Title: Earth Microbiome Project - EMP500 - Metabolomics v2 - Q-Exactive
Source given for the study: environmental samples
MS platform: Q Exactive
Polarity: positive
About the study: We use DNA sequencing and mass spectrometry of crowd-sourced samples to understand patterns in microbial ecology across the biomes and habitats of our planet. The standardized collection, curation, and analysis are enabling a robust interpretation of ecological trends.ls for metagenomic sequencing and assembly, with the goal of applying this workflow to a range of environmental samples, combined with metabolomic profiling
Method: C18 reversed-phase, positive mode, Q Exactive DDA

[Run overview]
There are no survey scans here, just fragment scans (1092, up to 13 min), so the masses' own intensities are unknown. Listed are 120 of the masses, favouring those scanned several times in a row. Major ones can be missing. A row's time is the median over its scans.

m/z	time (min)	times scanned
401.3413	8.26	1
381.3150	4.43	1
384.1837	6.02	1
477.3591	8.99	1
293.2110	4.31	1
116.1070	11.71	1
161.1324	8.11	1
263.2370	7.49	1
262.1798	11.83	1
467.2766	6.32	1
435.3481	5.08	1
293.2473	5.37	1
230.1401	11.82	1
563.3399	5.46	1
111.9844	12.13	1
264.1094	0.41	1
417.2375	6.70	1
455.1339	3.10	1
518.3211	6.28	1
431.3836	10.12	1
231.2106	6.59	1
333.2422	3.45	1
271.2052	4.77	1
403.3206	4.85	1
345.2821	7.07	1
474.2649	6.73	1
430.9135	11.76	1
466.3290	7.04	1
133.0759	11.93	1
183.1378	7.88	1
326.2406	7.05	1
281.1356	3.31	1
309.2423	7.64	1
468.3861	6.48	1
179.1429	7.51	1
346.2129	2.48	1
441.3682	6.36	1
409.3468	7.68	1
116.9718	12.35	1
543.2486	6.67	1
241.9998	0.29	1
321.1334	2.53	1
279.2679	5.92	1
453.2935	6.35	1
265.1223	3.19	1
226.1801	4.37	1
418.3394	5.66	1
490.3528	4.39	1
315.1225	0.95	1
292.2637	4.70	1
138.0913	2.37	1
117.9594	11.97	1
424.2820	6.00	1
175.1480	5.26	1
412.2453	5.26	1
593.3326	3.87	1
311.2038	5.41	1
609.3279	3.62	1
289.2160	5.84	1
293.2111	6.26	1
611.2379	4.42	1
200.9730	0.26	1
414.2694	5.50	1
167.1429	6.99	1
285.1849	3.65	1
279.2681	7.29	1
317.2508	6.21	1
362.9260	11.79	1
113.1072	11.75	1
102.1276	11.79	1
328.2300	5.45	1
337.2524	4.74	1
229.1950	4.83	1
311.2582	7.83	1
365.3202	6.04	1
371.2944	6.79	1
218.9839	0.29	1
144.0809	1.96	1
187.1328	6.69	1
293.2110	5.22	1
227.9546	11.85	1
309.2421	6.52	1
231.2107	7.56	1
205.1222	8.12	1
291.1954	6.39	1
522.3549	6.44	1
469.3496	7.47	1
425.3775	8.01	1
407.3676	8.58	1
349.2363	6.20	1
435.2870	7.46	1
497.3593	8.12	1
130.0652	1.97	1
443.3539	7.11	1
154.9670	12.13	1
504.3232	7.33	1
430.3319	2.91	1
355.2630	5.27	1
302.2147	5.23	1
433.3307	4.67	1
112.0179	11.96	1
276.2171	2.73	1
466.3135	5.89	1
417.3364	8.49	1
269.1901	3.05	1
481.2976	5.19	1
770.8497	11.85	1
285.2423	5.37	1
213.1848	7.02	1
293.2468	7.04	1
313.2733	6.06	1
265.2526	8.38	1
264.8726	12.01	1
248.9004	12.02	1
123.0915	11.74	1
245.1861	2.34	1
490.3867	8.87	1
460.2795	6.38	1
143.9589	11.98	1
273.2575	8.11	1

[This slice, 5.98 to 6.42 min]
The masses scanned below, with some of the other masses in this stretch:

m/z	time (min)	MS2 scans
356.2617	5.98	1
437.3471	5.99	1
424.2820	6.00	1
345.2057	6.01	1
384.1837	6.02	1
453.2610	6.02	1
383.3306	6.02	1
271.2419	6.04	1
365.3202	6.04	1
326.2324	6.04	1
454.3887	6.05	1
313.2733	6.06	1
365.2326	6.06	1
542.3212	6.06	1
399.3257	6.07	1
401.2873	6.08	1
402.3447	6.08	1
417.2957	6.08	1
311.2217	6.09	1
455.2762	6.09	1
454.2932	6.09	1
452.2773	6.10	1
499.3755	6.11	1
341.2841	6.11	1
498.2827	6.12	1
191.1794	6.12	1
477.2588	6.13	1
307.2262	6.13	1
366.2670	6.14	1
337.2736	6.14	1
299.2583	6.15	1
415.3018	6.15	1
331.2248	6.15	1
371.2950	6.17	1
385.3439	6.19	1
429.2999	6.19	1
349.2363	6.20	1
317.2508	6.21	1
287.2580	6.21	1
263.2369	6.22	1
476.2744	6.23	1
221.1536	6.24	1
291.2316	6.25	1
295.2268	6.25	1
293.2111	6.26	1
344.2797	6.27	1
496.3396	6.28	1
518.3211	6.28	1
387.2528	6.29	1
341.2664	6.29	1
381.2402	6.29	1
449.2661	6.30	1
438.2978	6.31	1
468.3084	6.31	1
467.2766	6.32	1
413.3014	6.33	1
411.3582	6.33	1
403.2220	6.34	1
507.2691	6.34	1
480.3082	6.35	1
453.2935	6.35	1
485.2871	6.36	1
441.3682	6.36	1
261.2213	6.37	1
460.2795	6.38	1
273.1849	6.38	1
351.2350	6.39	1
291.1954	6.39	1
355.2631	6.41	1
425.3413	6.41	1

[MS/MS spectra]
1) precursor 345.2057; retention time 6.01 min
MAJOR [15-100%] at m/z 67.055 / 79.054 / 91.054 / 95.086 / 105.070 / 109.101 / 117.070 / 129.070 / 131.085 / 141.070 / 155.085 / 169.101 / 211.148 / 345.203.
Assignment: Level 3: related to the [M+H-H2O]+ ion of Iloprost, CC#CCC(C)C(O)C=CC1C(O)CC2CC(=CCCCC(=O)O)CC21, with +O -CH2 (+1.9793 Da). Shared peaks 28, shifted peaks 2. That gives C21H29O4+. Treat the relationship as a lead only.
Peak assignments:
  m/z 345.203 precursor
  m/z 169.101 C13H13+
  m/z 155.085 C12H11+
  m/z 141.070 C11H9+
  m/z 131.085 C10H11+
  m/z 129.070 C10H9+
  m/z 117.070 C9H9+
  m/z 109.101 C8H13+
  m/z 105.070 C8H9+
  m/z 95.086 C7H11+
  m/z 91.054 C7H7+
  m/z 79.054 C6H7+
  m/z 67.055 C5H7+

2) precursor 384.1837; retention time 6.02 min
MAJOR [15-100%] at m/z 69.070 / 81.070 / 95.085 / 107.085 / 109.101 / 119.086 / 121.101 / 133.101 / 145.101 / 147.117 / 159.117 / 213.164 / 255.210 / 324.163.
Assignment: Precursor loses C2H4O2 to 324.163. Tentative formulas, best first: C19H30NO5S+, score 0.56; C22H27ClN3O+, score 0.42. The first would be C19H29NO5S as [M+H]+. Under C19H30NO5S+: assigned product ions: 324.163 C17H26NO3S+, 213.164 C16H21+, 159.117 C12H15+, 147.117 C11H15+, 145.101 C11H13+, 133.101 C10H13+, 119.086 C9H11+, 109.101 C8H13+, 107.085 C8H11+, 95.085 C7H11+, 81.070 C6H9+, 69.070 C5H9+.

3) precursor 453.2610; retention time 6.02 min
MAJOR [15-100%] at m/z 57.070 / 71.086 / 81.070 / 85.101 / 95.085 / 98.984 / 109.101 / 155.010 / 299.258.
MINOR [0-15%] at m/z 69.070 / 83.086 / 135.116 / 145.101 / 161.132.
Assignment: Tentative composition C21H42O8P+. Likely class: Glycerophospholipids.
Peak assignments:
  m/z 299.258 C18H35O3+
  m/z 161.132 C12H17+
  m/z 155.010 C3H8O5P+
  m/z 145.101 C11H13+
  m/z 109.101 C8H13+
  m/z 98.984 H4O4P+
  m/z 95.085 C7H11+
  m/z 85.101 C6H13+
  m/z 83.086 C6H11+
  m/z 81.070 C6H9+
  m/z 71.086 C5H11+
  m/z 69.070 C5H9+
  m/z 57.070 C4H9+

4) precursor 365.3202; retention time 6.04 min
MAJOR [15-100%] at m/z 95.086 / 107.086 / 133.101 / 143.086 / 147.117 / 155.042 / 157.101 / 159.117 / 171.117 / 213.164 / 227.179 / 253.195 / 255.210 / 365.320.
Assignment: Tentative composition C27H41+.
Peak assignments:
  m/z 365.320 precursor
  m/z 253.195 C19H25+
  m/z 227.179 C17H23+
  m/z 213.164 C16H21+
  m/z 171.117 C13H15+
  m/z 159.117 C12H15+
  m/z 157.101 C12H13+
  m/z 147.117 C11H15+
  m/z 143.086 C11H11+
  m/z 133.101 C10H13+
  m/z 107.086 C8H11+
  m/z 95.086 C7H11+

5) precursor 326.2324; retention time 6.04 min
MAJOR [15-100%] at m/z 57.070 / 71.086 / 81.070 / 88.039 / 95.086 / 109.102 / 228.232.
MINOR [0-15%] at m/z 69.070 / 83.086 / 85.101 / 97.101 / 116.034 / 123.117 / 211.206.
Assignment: [M+H-H2O]+ of C18H33NO5; a weak lead is N-Myristoyl Aspartic acid, CCCCCCCCCCCCCC(=O)NC(CC(=O)O)C(=O)O or something close to it.
Peak assignments:
  m/z 228.232 C14H30NO+ (loss of C4H2O3)
  m/z 211.206 C14H27O+
  m/z 123.117 C9H15+
  m/z 116.034 C4H6NO3+
  m/z 109.102 C8H13+
  m/z 97.101 C7H13+
  m/z 95.086 C7H11+
  m/z 88.039 C3H6NO2+
  m/z 85.101 C6H13+
  m/z 83.086 C6H11+
  m/z 81.070 C6H9+
  m/z 71.086 C5H11+
  m/z 69.070 C5H9+
  m/z 57.070 C4H9+

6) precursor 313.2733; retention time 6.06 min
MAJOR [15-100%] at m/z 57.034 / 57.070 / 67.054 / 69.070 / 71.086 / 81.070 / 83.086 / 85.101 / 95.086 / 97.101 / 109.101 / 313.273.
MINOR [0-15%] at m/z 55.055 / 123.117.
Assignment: Probably MG 16:0, C19H38O4, as [M+H-H2O]+.
Peak assignments:
  m/z 313.273 precursor
  m/z 123.117 C9H15+
  m/z 109.101 C8H13+
  m/z 97.101 C7H13+
  m/z 95.086 C7H11+
  m/z 85.101 C6H13+
  m/z 83.086 C6H11+
  m/z 81.070 C6H9+
  m/z 71.086 C5H11+
  m/z 69.070 C5H9+
  m/z 67.054 C5H7+
  m/z 57.070 C4H9+
  m/z 57.034 C3H5O+
  m/z 55.055 C4H7+

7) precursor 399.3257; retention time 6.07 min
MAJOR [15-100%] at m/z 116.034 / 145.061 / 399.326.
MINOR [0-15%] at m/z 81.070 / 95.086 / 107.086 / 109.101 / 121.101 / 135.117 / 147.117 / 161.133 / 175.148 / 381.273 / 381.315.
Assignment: Ion formula C27H43O2+; adduct and structure open.

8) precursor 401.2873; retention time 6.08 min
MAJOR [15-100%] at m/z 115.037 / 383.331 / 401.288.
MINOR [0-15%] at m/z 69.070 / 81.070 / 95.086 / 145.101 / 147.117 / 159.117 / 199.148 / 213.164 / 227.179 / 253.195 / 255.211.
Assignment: Ion C20H42NaO6+, likely [M+Na]+ of C20H42O6; structure open. This scan alone may not settle the call.
Peak assignments:
  m/z 401.288 precursor
  m/z 213.164 C16H21+
  m/z 199.148 C15H19+
  m/z 159.117 C12H15+
  m/z 147.117 C11H15+
  m/z 145.101 C11H13+
  m/z 115.037 C3H8NaO3+
  m/z 95.086 C7H11+
  m/z 81.070 C6H9+
  m/z 69.070 C5H9+

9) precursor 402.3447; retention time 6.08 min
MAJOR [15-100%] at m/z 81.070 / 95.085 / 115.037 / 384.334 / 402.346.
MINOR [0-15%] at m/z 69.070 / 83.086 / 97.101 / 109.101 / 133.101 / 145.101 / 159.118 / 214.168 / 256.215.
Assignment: Ion formula C27H45O2+; adduct and structure open. What was isolated is the M+1 isotope of that ion.

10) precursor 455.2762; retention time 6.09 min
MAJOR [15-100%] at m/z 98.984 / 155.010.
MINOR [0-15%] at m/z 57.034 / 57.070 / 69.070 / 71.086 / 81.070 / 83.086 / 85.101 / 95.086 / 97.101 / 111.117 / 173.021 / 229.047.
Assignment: A weak lead: LPG O-15:1, C21H43O8P, [M+H]+.
Peak assignments:
  m/z 229.047 C6H14O7P+
  m/z 173.021 C3H10O6P+
  m/z 155.010 C3H8O5P+
  m/z 98.984 H4O4P+
  m/z 97.101 C7H13+
  m/z 83.086 C6H11+
  m/z 71.086 C5H11+
  m/z 69.070 C5H9+
  m/z 57.070 C4H9+
  m/z 57.034 C3H5O+

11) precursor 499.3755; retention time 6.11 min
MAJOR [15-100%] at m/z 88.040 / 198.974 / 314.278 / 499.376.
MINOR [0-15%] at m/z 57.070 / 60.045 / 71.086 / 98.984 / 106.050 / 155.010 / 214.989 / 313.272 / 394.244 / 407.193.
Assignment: Tentative composition C30H52NaO4+. This ion alone may not settle the call.

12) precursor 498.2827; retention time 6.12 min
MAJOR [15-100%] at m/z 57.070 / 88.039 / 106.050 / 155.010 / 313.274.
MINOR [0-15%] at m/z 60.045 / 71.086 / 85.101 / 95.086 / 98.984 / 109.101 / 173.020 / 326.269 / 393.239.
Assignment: A weak lead: LPS 16:0, C22H44NO9P, [M+H]+.
Peak assignments:
  m/z 393.239 C19H38O6P+
  m/z 326.269 C19H36NO3+
  m/z 313.274 C19H37O3+
  m/z 173.020 C3H10O6P+
  m/z 155.010 C3H8O5P+
  m/z 109.101 C8H13+
  m/z 106.050 C3H8NO3+
  m/z 98.984 H4O4P+
  m/z 95.086 C7H11+
  m/z 88.039 C3H6NO2+
  m/z 85.101 C6H13+
  m/z 71.086 C5H11+
  m/z 60.045 C2H6NO+
  m/z 57.070 C4H9+

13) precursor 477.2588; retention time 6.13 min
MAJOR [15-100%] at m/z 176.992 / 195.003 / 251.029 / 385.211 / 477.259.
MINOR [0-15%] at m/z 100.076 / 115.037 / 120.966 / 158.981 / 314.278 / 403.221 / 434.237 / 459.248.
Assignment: Appears at about the same time as scan 10, and the two masses fit one molecule, C21H43O8P, as [M+H]+ there and [M+Na]+ here. A weak lead: LPG O-15:1, C21H43O8P, [M+Na]+.
Peak assignments:
  m/z 477.259 precursor
  m/z 403.221 C18H37NaO6P+ (loss of C3H6O2)
  m/z 385.211 C18H35NaO5P+ (loss of C3H8O3)
  m/z 251.029 C6H13NaO7P+
  m/z 195.003 C3H9NaO6P+
  m/z 176.992 C3H7NaO5P+
  m/z 115.037 C3H8NaO3+

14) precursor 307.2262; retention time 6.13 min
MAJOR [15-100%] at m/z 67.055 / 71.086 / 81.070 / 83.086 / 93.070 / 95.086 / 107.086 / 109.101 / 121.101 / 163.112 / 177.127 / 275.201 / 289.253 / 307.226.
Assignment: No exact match. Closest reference: FA 18:3 methyl ester ([M+H]+ 293.2475), shifted by +13.9793 (+O -H2). 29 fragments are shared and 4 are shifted. That gives C19H30O3 ([M+H]+). The scaffold is a hypothesis.
Peak assignments:
  m/z 307.226 precursor
  m/z 275.201 C18H27O2+ (loss of CH4O)
  m/z 177.127 C12H17O+
  m/z 163.112 C11H15O+
  m/z 109.101 C8H13+
  m/z 107.086 C8H11+
  m/z 95.086 C7H11+
  m/z 93.070 C7H9+
  m/z 83.086 C6H11+
  m/z 81.070 C6H9+
  m/z 71.086 C5H11+
  m/z 67.055 C5H7+

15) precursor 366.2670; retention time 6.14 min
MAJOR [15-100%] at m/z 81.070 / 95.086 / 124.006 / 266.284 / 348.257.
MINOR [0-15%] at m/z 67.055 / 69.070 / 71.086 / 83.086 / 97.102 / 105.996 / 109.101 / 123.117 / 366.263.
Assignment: Ion C18H40NO4S+, likely [M+H]+ of C18H39NO4S; structure open.
Candidates for C18H39NO4S [M+H]+, with the chance of each:
  0.49 2-amino-3-hydroxy-octadecane-1-sulfonate, CCCCCCCCCCCCCCCC(O)C(N)CS(=O)(=O)O
  0.51 something else
Peak assignments:
  m/z 348.257 C18H38NO3S+ (loss of H2O)
  m/z 266.284 C18H36N+
  m/z 124.006 C2H6NO3S+
  m/z 123.117 C9H15+
  m/z 109.101 C8H13+
  m/z 105.996 C2H4NO2S+
  m/z 97.102 C7H13+
  m/z 95.086 C7H11+
  m/z 83.086 C6H11+
  m/z 81.070 C6H9+
  m/z 71.086 C5H11+
  m/z 69.070 C5H9+
  m/z 67.055 C5H7+

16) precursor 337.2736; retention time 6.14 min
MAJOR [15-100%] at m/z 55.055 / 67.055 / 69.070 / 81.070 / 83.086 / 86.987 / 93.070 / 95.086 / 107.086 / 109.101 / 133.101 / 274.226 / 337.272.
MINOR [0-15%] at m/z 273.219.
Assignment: Tentative formulas, best first: C21H37O3+, score 0.81. Under C21H37O3+: fragment formulas: 133.101 C10H13+, 109.101 C8H13+, 107.086 C8H11+, 95.086 C7H11+, 93.070 C7H9+, 83.086 C6H11+, 81.070 C6H9+, 69.070 C5H9+, 67.055 C5H7+, 55.055 C4H7+.

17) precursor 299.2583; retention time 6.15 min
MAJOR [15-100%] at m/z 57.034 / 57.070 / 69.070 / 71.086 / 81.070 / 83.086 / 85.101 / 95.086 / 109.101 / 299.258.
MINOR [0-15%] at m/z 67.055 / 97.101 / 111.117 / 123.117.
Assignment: Probably MG 15:0, C18H36O4, as [M+H-H2O]+.
Peak assignments:
  m/z 299.258 precursor
  m/z 123.117 C9H15+
  m/z 111.117 C8H15+
  m/z 109.101 C8H13+
  m/z 97.101 C7H13+
  m/z 95.086 C7H11+
  m/z 85.101 C6H13+
  m/z 83.086 C6H11+
  m/z 81.070 C6H9+
  m/z 71.086 C5H11+
  m/z 69.070 C5H9+
  m/z 67.055 C5H7+
  m/z 57.070 C4H9+
  m/z 57.034 C3H5O+

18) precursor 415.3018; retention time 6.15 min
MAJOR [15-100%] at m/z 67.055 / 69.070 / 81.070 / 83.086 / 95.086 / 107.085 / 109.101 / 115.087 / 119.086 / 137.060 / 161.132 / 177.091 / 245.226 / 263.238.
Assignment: Small ions: 161.132 C12H17+, 119.086 C9H11+, 115.087 C5H11N2O+, 109.101 C8H13+, 107.085 C8H11+, 95.086 C7H11+, 83.086 C6H11+, 81.070 C6H9+, 69.070 C5H9+, 67.055 C5H7+.

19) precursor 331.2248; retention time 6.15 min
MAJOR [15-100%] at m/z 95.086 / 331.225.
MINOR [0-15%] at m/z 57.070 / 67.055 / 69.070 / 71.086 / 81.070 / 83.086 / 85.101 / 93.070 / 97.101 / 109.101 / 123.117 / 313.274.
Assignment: Tentative composition C19H32NaO3+.
Peak assignments:
  m/z 331.225 precursor
  m/z 123.117 C9H15+
  m/z 109.101 C8H13+
  m/z 97.101 C7H13+
  m/z 95.086 C7H11+
  m/z 93.070 C7H9+
  m/z 85.101 C6H13+
  m/z 83.086 C6H11+
  m/z 81.070 C6H9+
  m/z 71.086 C5H11+
  m/z 69.070 C5H9+
  m/z 67.055 C5H7+
  m/z 57.070 C4H9+

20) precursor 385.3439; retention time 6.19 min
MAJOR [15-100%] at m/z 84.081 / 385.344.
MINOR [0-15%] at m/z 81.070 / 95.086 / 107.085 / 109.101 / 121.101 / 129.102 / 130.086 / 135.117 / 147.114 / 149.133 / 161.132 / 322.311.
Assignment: Ion C22H45N2O3+, likely [M+H]+ of C22H44N2O3; structure open.
Candidates for C22H44N2O3 [M+H]+, with the chance of each:
  0.18 2-amino-6-(hexadecanoylamino)hexanoic acid, CCCCCCCCCCCCCCCC(=O)NCCCCC(N)C(=O)O
  0.12 Lys-C16:0, CCCCCCCCCCCCCCCC(=O)NC(CCCCN)C(=O)O
  0.70 something else
Peak assignments:
  m/z 385.344 precursor
  m/z 322.311 C21H40NO+ (loss of CH5NO2)
  m/z 130.086 C6H12NO2+
  m/z 95.086 C7H11+
  m/z 84.081 C5H10N+
  m/z 81.070 C6H9+

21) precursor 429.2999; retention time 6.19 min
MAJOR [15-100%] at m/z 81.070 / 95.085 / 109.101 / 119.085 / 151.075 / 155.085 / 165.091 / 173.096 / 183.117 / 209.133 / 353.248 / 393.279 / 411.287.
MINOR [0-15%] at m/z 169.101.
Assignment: Ion formula C27H41O4+; adduct and structure open. Likely class: Steroids and steroid derivatives.
Peak assignments:
  m/z 393.279 C27H37O2+ (loss of 2 H2O)
  m/z 353.248 C24H33O2+ (loss of C3H8O2)
  m/z 209.133 C16H17+
  m/z 183.117 C14H15+
  m/z 173.096 C12H13O+
  m/z 169.101 C13H13+
  m/z 165.091 C10H13O2+
  m/z 155.085 C12H11+
  m/z 151.075 C9H11O2+
  m/z 119.085 C9H11+
  m/z 109.101 C8H13+
  m/z 95.085 C7H11+
  m/z 81.070 C6H9+

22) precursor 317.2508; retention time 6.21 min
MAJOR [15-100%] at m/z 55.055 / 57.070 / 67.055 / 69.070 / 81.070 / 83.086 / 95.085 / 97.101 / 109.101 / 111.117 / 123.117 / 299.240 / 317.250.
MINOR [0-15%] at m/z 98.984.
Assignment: Tentative composition C18H37O2S+.
Candidates for C18H36O2S [M+H]+, with the chance of each:
  0.15 17-methylsulfinylheptadecan-2-one, CC(=O)CCCCCCCCCCCCCCCS(C)=O
  0.85 something else
Peak assignments:
  m/z 317.250 precursor
  m/z 299.240 C18H35OS+ (loss of H2O)
  m/z 123.117 C9H15+
  m/z 111.117 C8H15+
  m/z 109.101 C8H13+
  m/z 97.101 C7H13+
  m/z 95.085 C7H11+
  m/z 83.086 C6H11+
  m/z 81.070 C6H9+
  m/z 69.070 C5H9+
  m/z 67.055 C5H7+
  m/z 57.070 C4H9+
  m/z 55.055 C4H7+

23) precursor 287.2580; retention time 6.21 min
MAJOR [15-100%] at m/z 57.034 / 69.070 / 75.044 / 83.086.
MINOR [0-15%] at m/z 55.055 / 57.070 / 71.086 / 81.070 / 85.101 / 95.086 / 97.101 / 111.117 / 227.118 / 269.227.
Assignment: Ion C17H35O3+, likely [M+H]+ of C17H34O3; structure open.
Peak assignments:
  m/z 111.117 C8H15+
  m/z 97.101 C7H13+
  m/z 95.086 C7H11+
  m/z 83.086 C6H11+
  m/z 75.044 C3H7O2+
  m/z 71.086 C5H11+
  m/z 69.070 C5H9+
  m/z 57.070 C4H9+
  m/z 57.034 C3H5O+
  m/z 55.055 C4H7+

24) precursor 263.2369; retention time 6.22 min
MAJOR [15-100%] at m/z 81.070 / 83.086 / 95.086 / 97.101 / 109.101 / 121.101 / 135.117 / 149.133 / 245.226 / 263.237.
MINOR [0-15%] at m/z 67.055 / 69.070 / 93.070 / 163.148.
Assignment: Ion formula C18H31O+; adduct and structure open.
Peak assignments:
  m/z 263.237 precursor
  m/z 245.226 C18H29+ (loss of H2O)
  m/z 163.148 C12H19+
  m/z 149.133 C11H17+
  m/z 109.101 C8H13+
  m/z 97.101 C7H13+
  m/z 95.086 C7H11+
  m/z 93.070 C7H9+
  m/z 83.086 C6H11+
  m/z 81.070 C6H9+
  m/z 69.070 C5H9+
  m/z 67.055 C5H7+

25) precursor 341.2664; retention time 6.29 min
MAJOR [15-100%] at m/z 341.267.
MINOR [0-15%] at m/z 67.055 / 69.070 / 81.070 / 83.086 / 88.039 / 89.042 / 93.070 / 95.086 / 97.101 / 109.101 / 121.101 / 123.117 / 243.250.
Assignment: Small ions: 123.117 C9H15+, 109.101 C8H13+, 97.101 C7H13+, 95.086 C7H11+, 93.070 C7H9+, 88.039 C3H6NO2+, 83.086 C6H11+, 81.070 C6H9+, 69.070 C5H9+, 67.055 C5H7+.

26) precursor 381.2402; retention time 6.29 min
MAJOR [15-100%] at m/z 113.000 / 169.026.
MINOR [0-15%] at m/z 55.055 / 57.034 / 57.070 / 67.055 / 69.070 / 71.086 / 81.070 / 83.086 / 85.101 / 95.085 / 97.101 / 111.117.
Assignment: Tentative composition C23H34NaO3+. This ion alone may not settle the call.
Peak assignments:
  m/z 169.026 C9H6NaO2+
  m/z 111.117 C8H15+
  m/z 97.101 C7H13+
  m/z 95.085 C7H11+
  m/z 83.086 C6H11+
  m/z 81.070 C6H9+
  m/z 71.086 C5H11+
  m/z 69.070 C5H9+
  m/z 57.070 C4H9+
  m/z 57.034 C3H5O+
  m/z 55.055 C4H7+

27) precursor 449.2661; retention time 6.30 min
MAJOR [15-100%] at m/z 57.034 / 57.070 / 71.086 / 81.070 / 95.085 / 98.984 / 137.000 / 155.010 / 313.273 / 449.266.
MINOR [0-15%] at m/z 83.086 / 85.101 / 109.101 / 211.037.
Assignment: Small ions: 109.101 C8H13+, 95.085 C7H11+, 85.101 C6H13+, 83.086 C6H11+, 81.070 C6H9+, 71.086 C5H11+, 57.070 C4H9+, 57.034 C3H5O+. Tentative formulas, best first: C22H42O7P+, score 0.47.

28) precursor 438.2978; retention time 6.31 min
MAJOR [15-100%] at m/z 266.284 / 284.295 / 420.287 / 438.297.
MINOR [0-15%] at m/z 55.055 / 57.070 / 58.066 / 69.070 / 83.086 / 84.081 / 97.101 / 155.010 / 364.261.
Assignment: LPE O-16:1, C21H44NO6P, [M+H]+ (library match). The chain is known only by its carbons and double bonds.
Peak assignments:
  m/z 438.297 precursor
  m/z 420.287 C21H43NO5P+ (loss of H2O)
  m/z 364.261 C18H39NO4P+ (loss of C3H6O2)
  m/z 284.295 C18H38NO+
  m/z 266.284 C18H36N+
  m/z 155.010 C3H8O5P+
  m/z 97.101 C7H13+
  m/z 84.081 C5H10N+
  m/z 83.086 C6H11+

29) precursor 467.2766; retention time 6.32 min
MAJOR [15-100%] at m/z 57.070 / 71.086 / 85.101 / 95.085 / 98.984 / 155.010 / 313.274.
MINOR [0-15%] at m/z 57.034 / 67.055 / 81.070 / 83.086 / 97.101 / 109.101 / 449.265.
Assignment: Tentative composition C22H44O8P+.
Peak assignments:
  m/z 449.265 C22H42O7P+ (loss of H2O)
  m/z 313.274 C19H37O3+
  m/z 155.010 C3H8O5P+
  m/z 109.101 C8H13+
  m/z 98.984 H4O4P+
  m/z 97.101 C7H13+
  m/z 95.085 C7H11+
  m/z 85.101 C6H13+
  m/z 83.086 C6H11+
  m/z 81.070 C6H9+
  m/z 71.086 C5H11+
  m/z 67.055 C5H7+
  m/z 57.070 C4H9+
  m/z 57.034 C3H5O+

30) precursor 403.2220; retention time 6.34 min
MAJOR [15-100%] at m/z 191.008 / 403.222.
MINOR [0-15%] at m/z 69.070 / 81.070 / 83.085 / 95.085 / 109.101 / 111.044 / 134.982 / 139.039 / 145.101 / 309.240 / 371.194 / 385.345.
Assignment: Tentative composition C18H37NaO6P+. This scan alone may not settle the call.
Candidates for C18H37O6P [M+Na]+, with the chance of each:
  0.08 12-phosphonooxyoctadecanoate, CCCCCCC(CCCCCCCCCCC(=O)O)OP(=O)(O)O
  0.07 1-O-pentadecylglycerone 3-phosphate, CCCCCCCCCCCCCCCOCC(=O)COP(=O)(O)O
  0.03 9-phosphonooxyoctadecanoic acid, CCCCCCCCCC(CCCCCCCC(=O)O)OP(=O)(O)O
  0.03 10-phosphonooxyoctadecanoic acid, CCCCCCCCC(CCCCCCCCC(=O)O)OP(=O)(O)O
  0.03 (2-tetradecyl-1,3-dioxan-5-yl) dihydrogen phosphate, CCCCCCCCCCCCCCC1OCC(OP(=O)(O)O)CO1
  0.76 something else
Peak assignments:
  m/z 403.222 precursor
  m/z 309.240 C17H34NaO3+ (loss of CH3O3P)
  m/z 191.008 C4H9NaO5P+
  m/z 145.101 C11H13+
  m/z 139.039 C7H7O3+
  m/z 134.982 CH5NaO4P+
  m/z 111.044 C6H7O2+
  m/z 109.101 C8H13+
  m/z 95.085 C7H11+
  m/z 83.085 C6H11+
  m/z 81.070 C6H9+
  m/z 69.070 C5H9+

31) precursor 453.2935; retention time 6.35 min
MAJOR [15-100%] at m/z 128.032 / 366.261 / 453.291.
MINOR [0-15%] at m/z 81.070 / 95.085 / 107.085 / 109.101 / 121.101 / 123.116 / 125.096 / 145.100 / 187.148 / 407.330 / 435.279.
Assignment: Small ions: 123.116 C9H15+, 109.101 C8H13+, 107.085 C8H11+, 81.070 C6H9+.

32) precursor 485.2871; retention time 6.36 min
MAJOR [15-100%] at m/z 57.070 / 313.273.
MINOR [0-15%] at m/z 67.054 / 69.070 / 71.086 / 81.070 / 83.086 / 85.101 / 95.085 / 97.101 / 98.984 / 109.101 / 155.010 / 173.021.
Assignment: Level 3: C22H45O9P | [M+H]+ | LPG 16:0 or isomer.
Peak assignments:
  m/z 313.273 C19H37O3+
  m/z 173.021 C3H10O6P+
  m/z 155.010 C3H8O5P+
  m/z 109.101 C8H13+

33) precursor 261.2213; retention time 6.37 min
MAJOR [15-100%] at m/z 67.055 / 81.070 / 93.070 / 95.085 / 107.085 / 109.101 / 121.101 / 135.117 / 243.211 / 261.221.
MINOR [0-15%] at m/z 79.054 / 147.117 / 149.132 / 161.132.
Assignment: A weak lead: FA 18:3, C18H30O2, [M+H-H2O]+.
Peak assignments:
  m/z 261.221 precursor
  m/z 243.211 C18H27+ (loss of H2O)
  m/z 161.132 C12H17+
  m/z 149.132 C11H17+
  m/z 147.117 C11H15+
  m/z 109.101 C8H13+
  m/z 107.085 C8H11+
  m/z 95.085 C7H11+
  m/z 93.070 C7H9+
  m/z 81.070 C6H9+
  m/z 79.054 C6H7+
  m/z 67.055 C5H7+

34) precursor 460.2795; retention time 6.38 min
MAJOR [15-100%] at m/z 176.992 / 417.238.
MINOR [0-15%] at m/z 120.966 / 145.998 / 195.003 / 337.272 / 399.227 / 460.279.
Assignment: Elutes with scan 28, and together they fit one molecule, C21H44NO6P, as [M+H]+ there and [M+Na]+ here. A weak lead: LPE O-16:1, C21H44NO6P, [M+Na]+.
Peak assignments:
  m/z 460.279 precursor
  m/z 417.238 C19H39NaO6P+ (loss of C2H5N)
  m/z 399.227 C19H37NaO5P+ (loss of C2H7NO)
  m/z 337.272 C19H38NaO3+
  m/z 195.003 C3H9NaO6P+
  m/z 176.992 C3H7NaO5P+
  m/z 145.998 C2H6NNaO3P+

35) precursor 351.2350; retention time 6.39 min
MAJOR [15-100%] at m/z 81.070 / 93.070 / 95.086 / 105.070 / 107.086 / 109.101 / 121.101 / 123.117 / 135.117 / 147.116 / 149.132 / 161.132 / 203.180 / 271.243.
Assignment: Tentative composition C21H35O2S+.
Peak assignments:
  m/z 271.243 C20H31+ (loss of CH4O2S)
  m/z 203.180 C15H23+
  m/z 161.132 C12H17+
  m/z 149.132 C11H17+
  m/z 147.116 C11H15+
  m/z 123.117 C9H15+
  m/z 109.101 C8H13+
  m/z 107.086 C8H11+
  m/z 105.070 C8H9+
  m/z 95.086 C7H11+
  m/z 93.070 C7H9+
  m/z 81.070 C6H9+

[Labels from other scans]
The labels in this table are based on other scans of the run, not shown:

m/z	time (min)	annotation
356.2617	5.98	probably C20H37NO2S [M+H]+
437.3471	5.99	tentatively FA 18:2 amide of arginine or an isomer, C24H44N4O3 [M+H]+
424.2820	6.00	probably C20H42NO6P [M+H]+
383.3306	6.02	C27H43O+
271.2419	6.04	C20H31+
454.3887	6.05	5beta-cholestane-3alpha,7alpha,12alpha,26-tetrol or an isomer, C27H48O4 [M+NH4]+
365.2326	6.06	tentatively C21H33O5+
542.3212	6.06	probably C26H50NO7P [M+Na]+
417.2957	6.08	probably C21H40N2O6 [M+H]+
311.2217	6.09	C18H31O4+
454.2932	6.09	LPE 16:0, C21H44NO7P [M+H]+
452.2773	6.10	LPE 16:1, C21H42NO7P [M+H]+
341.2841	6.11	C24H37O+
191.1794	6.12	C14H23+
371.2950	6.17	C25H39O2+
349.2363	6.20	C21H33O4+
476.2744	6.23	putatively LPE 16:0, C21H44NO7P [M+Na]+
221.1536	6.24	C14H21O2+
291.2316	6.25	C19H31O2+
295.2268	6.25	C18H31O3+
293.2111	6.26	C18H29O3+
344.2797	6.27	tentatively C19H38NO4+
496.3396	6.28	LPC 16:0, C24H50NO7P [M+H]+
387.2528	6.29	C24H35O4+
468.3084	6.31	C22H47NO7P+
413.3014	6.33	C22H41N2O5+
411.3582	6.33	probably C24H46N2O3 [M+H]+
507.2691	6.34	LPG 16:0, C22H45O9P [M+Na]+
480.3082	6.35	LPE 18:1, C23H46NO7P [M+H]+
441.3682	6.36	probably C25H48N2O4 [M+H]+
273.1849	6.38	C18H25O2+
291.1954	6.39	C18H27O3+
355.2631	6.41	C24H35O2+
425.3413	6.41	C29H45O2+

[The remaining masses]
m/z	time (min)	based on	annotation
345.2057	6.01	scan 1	C21H29O4+
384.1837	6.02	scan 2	unknown
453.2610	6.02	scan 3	tentatively C21H42O8P+
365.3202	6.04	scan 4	tentatively C27H41+
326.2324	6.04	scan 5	tentatively N-Myristoyl Aspartic acid or an isomer, C18H33NO5 [M+H-H2O]+
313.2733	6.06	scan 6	likely MG 16:0, C19H38O4 [M+H-H2O]+
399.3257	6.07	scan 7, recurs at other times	probably C27H43O2+ (perhaps background, or a peak's tail)
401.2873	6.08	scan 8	probably C20H42O6 [M+Na]+
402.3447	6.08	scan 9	perhaps an isotope peak of C27H45O2+
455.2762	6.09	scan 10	tentatively LPG O-15:1, C21H43O8P [M+H]+
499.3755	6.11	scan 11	tentatively C30H52NaO4+
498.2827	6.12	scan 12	tentatively LPS 16:0, C22H44NO9P [M+H]+
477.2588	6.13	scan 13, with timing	probably [M+Na]+ of the molecule that gives 455.2762 (tentatively LPG O-15:1)
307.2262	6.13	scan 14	probably C19H30O3 [M+H]+
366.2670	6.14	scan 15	probably C18H39NO4S [M+H]+
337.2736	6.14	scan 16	unknown
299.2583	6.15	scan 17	likely MG 15:0, C18H36O4 [M+H-H2O]+
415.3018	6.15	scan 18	unknown
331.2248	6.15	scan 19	tentatively C19H32NaO3+
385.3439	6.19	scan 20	probably C22H44N2O3 [M+H]+
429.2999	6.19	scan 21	C27H41O4+
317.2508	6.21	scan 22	tentatively C18H37O2S+
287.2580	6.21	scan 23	probably C17H34O3 [M+H]+
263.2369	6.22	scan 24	C18H31O+
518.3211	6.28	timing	probably [M+Na]+ of the molecule that gives 496.3396 (LPC 16:0)
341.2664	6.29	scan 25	unknown
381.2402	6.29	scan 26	tentatively C23H34NaO3+
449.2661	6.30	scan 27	unknown
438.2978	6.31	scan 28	putatively LPE O-16:1, C21H44NO6P [M+H]+
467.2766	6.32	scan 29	tentatively C22H44O8P+
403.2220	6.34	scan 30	tentatively C18H37NaO6P+
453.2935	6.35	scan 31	unknown
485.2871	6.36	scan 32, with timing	probably [M+H]+ of the molecule that gives 507.2691 (LPG 16:0)
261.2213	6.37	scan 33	tentatively FA 18:3, C18H30O2 [M+H-H2O]+
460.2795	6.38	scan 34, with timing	probably [M+Na]+ of the molecule that gives 438.2978 (putatively LPE O-16:1)
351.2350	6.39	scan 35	tentatively C21H35O2S+

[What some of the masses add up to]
- At 6.09 min, 2 masses probably come from one molecule, tentatively LPG O-15:1 (C21H43O8P): 455.2762 [M+H]+ and 477.2588 [M+Na]+.
- At 6.28 min, 2 masses probably come from one molecule, LPC 16:0 (C24H50NO7P): 496.3396 [M+H]+ and 518.3211 [M+Na]+.
- At 6.31 min, 2 masses probably come from one molecule, putatively LPE O-16:1 (C21H44NO6P): 438.2978 [M+H]+ and 460.2795 [M+Na]+.
- At 6.34 min, 2 masses probably come from one molecule, LPG 16:0 (C22H45O9P): 507.2691 [M+Na]+ and 485.2871 [M+H]+.